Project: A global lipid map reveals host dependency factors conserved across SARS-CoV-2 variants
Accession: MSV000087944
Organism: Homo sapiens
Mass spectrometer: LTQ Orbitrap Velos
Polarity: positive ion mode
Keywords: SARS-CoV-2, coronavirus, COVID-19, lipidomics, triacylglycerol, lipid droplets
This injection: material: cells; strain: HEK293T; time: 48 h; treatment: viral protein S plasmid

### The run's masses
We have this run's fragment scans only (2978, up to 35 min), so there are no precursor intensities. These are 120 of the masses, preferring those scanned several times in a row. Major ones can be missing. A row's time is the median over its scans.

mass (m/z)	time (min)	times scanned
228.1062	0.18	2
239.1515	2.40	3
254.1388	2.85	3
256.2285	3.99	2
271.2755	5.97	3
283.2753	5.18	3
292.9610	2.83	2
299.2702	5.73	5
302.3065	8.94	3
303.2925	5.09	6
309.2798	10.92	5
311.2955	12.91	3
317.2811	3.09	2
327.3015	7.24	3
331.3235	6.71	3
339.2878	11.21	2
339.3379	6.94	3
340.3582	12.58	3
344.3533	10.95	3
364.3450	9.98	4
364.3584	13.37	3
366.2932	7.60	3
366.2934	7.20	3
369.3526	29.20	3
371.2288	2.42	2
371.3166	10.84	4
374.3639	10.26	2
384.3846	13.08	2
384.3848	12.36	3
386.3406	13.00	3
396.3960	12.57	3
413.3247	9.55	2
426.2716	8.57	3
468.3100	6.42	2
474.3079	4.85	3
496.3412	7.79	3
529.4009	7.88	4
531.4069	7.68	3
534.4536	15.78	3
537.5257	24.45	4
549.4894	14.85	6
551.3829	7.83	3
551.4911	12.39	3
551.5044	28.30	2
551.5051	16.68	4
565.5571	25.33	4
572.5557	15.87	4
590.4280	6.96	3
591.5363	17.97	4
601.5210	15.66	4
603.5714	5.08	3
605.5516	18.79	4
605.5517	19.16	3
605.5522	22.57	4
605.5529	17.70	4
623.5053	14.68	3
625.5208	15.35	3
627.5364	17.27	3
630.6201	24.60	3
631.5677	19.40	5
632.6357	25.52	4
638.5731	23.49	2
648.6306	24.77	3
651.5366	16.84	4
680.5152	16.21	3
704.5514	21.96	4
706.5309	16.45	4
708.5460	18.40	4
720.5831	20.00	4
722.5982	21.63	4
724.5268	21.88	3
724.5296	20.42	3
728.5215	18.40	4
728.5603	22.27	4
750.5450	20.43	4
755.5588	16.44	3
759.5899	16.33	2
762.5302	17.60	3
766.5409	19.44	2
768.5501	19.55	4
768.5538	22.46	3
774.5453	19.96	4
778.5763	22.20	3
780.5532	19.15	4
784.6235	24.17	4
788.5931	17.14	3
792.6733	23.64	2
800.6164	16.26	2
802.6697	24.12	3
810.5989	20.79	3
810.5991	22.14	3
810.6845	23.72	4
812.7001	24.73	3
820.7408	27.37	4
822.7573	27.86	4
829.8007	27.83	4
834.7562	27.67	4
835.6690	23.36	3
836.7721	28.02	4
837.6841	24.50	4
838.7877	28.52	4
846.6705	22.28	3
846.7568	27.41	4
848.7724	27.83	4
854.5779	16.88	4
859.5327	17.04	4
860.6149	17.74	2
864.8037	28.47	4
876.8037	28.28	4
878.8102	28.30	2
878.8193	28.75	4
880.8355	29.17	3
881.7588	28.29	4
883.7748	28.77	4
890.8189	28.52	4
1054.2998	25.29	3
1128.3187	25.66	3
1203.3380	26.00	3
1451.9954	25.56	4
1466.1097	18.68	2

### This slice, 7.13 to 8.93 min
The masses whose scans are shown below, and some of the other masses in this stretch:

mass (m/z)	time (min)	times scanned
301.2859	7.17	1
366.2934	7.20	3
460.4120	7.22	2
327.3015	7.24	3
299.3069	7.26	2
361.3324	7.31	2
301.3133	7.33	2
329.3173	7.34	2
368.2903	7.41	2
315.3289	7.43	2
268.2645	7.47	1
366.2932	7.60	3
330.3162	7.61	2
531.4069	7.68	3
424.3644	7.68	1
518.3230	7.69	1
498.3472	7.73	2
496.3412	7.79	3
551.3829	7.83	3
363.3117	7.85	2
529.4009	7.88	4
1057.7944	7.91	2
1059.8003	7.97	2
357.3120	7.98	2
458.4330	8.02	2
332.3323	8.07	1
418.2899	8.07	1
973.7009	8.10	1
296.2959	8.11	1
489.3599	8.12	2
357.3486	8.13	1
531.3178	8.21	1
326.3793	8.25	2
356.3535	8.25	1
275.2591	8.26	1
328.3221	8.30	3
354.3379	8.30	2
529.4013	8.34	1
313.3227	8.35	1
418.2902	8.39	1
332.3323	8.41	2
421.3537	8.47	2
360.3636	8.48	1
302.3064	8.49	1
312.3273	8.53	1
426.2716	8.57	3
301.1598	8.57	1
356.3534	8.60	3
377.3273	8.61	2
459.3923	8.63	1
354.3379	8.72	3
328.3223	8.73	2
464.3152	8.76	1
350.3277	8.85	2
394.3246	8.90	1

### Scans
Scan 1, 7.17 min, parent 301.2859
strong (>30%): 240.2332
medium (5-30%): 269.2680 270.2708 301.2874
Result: Best ion formula, uncertain: C17H37N2O2+.
Ranked candidates for C17H36N2O2 [M+H]+: lauramidopropyl dimethylamine oxide, CCCCCCCCCCCC(=O)NCCC[N+](C)(C)[O-] 46% | N-[2-(2-hydroxyethylamino)ethyl]tridecanamide, CCCCCCCCCCCCC(=O)NCCNCCO 4% | not listed 50%

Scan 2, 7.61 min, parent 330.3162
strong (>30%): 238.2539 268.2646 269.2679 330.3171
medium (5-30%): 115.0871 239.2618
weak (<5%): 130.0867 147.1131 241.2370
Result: Best ion formula, uncertain: C23H40N+. This ion alone may not settle the call.

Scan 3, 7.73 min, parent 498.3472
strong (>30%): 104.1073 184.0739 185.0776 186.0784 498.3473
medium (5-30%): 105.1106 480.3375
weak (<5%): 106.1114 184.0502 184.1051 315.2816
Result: Best ion formula, uncertain: C24H51NO7P+. What was isolated is the M+2 isotope of that ion.

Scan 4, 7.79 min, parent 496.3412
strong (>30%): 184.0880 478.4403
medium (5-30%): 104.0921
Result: Best ion formula, uncertain: C24H51NO7P+. Much of the strong signal is not assigned to this ion.

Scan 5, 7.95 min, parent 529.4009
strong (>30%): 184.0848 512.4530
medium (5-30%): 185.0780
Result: Best ion formula, uncertain: C32H53N2O4+. This scan alone may not settle the call.

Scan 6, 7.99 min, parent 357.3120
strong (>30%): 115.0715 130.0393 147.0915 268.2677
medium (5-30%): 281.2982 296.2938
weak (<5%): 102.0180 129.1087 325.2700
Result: Ion formula C20H41N2O3+; adduct and structure open. This scan alone may not settle the call. Much of the strong signal is not assigned to this ion.

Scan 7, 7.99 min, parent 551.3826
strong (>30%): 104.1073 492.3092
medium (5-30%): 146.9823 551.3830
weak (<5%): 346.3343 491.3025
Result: Neutral losses: C3H9N to 492.3092. Small ions: 104.1073 C5H14NO+. Commonly read as 104.1073 (choline), though other structures fit.

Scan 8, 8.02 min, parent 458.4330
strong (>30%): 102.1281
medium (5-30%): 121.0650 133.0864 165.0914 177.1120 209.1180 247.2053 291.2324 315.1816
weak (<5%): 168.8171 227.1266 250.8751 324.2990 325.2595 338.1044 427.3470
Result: Tentative formulas, best first: C26H56N3O3+ 0.21. Small ions: 133.0864 C6H13O3+, 121.0650 C8H9O+, 102.1281 C6H16N+. Commonly read as 133.0864 (polyethylene glycol unit), though other structures fit.

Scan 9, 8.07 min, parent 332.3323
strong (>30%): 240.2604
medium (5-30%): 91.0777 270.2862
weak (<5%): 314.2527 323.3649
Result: Best ion formula, uncertain: C23H42N+. Much of the strong signal is not assigned to this ion.

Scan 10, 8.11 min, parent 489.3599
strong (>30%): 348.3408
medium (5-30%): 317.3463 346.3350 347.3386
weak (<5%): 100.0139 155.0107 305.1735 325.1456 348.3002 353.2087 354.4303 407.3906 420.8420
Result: Best ion formula, uncertain: C30H49O5+. This scan alone may not settle the call.
Ranked candidates for C30H48O5 [M+H]+: bayogenin, CC1(C)CCC2(C(=O)O)CCC3(C)C(=CCC4C5(C)CC(O)C(O)C(C)(CO)C5CCC43C)C2C1 11% | not listed 89%

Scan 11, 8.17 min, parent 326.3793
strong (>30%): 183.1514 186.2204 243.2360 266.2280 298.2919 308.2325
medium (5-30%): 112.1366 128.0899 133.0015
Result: Best ion formula, uncertain: C22H48N+. Much of the strong signal is not assigned to this ion.

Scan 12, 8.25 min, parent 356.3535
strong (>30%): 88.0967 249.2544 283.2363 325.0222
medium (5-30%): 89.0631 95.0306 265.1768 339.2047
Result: Ion formula C22H46NO2+; adduct and structure open. Much of the strong signal is not assigned to this ion.

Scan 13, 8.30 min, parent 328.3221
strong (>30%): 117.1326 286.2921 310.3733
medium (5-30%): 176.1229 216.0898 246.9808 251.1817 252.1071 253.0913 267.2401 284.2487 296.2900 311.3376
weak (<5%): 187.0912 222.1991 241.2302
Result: Ion formula C20H42NO2+; adduct and structure open. Much of the strong signal is not assigned to this ion.

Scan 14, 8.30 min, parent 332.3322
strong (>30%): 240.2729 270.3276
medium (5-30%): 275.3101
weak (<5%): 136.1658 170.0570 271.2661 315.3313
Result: Ion formula C23H42N+; adduct and structure open. Much of the strong signal is not assigned to this ion.

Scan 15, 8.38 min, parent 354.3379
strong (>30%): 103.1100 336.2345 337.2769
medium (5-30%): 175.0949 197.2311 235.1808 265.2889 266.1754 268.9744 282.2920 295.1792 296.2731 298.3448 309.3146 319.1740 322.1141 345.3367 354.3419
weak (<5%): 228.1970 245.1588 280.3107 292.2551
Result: Best ion formula, uncertain: C22H44NO2+. This scan alone may not settle the call. Much of the strong signal is not assigned to this ion.

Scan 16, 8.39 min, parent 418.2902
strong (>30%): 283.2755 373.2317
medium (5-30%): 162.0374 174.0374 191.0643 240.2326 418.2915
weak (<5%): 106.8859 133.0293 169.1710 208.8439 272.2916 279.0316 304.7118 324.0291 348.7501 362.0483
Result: Tentative formulas, best first: C24H40N3OS+ 0.42. Neutral losses: C2H7N to 373.2317.

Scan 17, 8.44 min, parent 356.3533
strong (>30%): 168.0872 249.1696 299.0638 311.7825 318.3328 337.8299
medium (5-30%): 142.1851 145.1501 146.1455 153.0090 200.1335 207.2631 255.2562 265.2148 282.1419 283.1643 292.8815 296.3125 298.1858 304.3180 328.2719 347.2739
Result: Best ion formula, uncertain: C22H46NO2+. Much of the strong signal is not assigned to this ion.

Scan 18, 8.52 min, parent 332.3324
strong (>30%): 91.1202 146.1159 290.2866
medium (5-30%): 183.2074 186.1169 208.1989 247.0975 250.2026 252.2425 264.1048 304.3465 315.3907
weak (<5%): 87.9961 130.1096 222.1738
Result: Best ion formula, uncertain: C23H42N+. This scan alone may not settle the call. Much of the strong signal is not assigned to this ion.

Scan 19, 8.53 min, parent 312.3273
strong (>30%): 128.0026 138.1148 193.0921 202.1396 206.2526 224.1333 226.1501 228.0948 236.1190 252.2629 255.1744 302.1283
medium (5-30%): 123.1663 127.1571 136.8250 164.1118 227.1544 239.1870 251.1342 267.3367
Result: Ion formula C20H42NO+; adduct and structure open. This scan alone may not settle the call. Much of the strong signal is not assigned to this ion.

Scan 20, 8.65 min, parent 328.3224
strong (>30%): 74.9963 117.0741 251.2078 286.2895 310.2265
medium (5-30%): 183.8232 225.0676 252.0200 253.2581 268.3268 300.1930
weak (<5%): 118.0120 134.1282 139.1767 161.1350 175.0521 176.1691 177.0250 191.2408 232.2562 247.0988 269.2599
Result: Best ion formula, uncertain: C20H42NO2+. Much of the strong signal is not assigned to this ion.

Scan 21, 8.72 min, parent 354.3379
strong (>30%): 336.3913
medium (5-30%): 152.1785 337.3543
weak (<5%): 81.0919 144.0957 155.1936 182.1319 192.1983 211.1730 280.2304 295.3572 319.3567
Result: Ion formula C22H44NO2+; adduct and structure open. This scan alone may not settle the call. Much of the strong signal is not assigned to this ion.

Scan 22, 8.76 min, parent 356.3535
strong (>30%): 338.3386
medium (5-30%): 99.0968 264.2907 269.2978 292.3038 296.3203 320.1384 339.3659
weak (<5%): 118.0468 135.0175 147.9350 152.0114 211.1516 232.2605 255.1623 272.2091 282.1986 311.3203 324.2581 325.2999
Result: Best ion formula, uncertain: C22H46NO2+.

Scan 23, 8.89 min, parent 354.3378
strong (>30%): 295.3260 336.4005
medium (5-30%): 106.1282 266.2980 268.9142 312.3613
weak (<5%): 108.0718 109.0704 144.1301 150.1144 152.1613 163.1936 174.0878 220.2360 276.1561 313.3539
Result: Best ion formula, uncertain: C22H44NO2+. Much of the strong signal is not assigned to this ion.

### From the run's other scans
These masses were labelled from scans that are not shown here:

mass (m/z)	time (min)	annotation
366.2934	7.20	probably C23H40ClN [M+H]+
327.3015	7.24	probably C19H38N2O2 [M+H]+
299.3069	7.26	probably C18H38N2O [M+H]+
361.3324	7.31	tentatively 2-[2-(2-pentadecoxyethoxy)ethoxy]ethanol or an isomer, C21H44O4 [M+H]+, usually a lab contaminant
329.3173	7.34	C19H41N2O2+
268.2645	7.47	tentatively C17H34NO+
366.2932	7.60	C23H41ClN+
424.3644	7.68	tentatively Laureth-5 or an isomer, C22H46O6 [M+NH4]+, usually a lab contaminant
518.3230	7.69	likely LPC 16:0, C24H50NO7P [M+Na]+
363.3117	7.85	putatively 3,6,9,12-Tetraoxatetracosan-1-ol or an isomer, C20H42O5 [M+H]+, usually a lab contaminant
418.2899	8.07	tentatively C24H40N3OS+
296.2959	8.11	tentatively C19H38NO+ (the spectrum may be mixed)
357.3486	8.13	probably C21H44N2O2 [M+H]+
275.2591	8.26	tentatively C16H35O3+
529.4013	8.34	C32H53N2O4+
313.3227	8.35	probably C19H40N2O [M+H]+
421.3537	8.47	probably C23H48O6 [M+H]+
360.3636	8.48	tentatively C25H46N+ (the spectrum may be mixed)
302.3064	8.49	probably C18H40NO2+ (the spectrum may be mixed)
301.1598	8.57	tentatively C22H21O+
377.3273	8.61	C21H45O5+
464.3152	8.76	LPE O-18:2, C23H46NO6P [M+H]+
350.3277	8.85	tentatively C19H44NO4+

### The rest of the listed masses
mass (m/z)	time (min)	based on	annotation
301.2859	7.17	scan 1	tentatively C17H37N2O2+
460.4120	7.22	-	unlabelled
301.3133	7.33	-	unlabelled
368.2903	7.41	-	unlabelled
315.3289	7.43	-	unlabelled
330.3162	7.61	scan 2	tentatively C23H40N+
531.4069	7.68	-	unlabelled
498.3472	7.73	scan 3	perhaps an isotope peak of C24H51NO7P+
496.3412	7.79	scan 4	tentatively C24H51NO7P+ (the spectrum may be mixed)
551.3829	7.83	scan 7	unlabelled
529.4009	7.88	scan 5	tentatively C32H53N2O4+
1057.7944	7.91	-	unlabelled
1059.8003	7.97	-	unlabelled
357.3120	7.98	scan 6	probably C20H41N2O3+ (the spectrum may be mixed)
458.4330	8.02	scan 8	unlabelled
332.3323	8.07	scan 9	tentatively C23H42N+ (the spectrum may be mixed)
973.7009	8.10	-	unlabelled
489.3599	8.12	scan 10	tentatively C30H49O5+
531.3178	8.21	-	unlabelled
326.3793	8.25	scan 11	tentatively C22H48N+ (the spectrum may be mixed)
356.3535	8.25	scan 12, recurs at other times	probably C22H46NO2+ (the spectrum may be mixed) (perhaps background, or a peak's tail)
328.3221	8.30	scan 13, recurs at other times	probably C20H42NO2+ (the spectrum may be mixed) (perhaps background, or a peak's tail)
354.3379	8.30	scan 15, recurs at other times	tentatively C22H44NO2+ (the spectrum may be mixed) (perhaps background, or a peak's tail)
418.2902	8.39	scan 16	unlabelled
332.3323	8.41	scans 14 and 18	probably C23H42N+ (the spectrum may be mixed)
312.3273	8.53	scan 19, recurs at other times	probably C20H42NO+ (the spectrum may be mixed) (perhaps background, or a peak's tail)
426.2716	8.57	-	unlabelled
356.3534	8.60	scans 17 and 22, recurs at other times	tentatively C22H46NO2+ (the spectrum may be mixed) (perhaps background, or a peak's tail)
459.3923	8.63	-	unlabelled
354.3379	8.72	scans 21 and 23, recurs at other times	probably C22H44NO2+ (the spectrum may be mixed) (perhaps background, or a peak's tail)
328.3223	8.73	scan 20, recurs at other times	tentatively C20H42NO2+ (the spectrum may be mixed) (perhaps background, or a peak's tail)
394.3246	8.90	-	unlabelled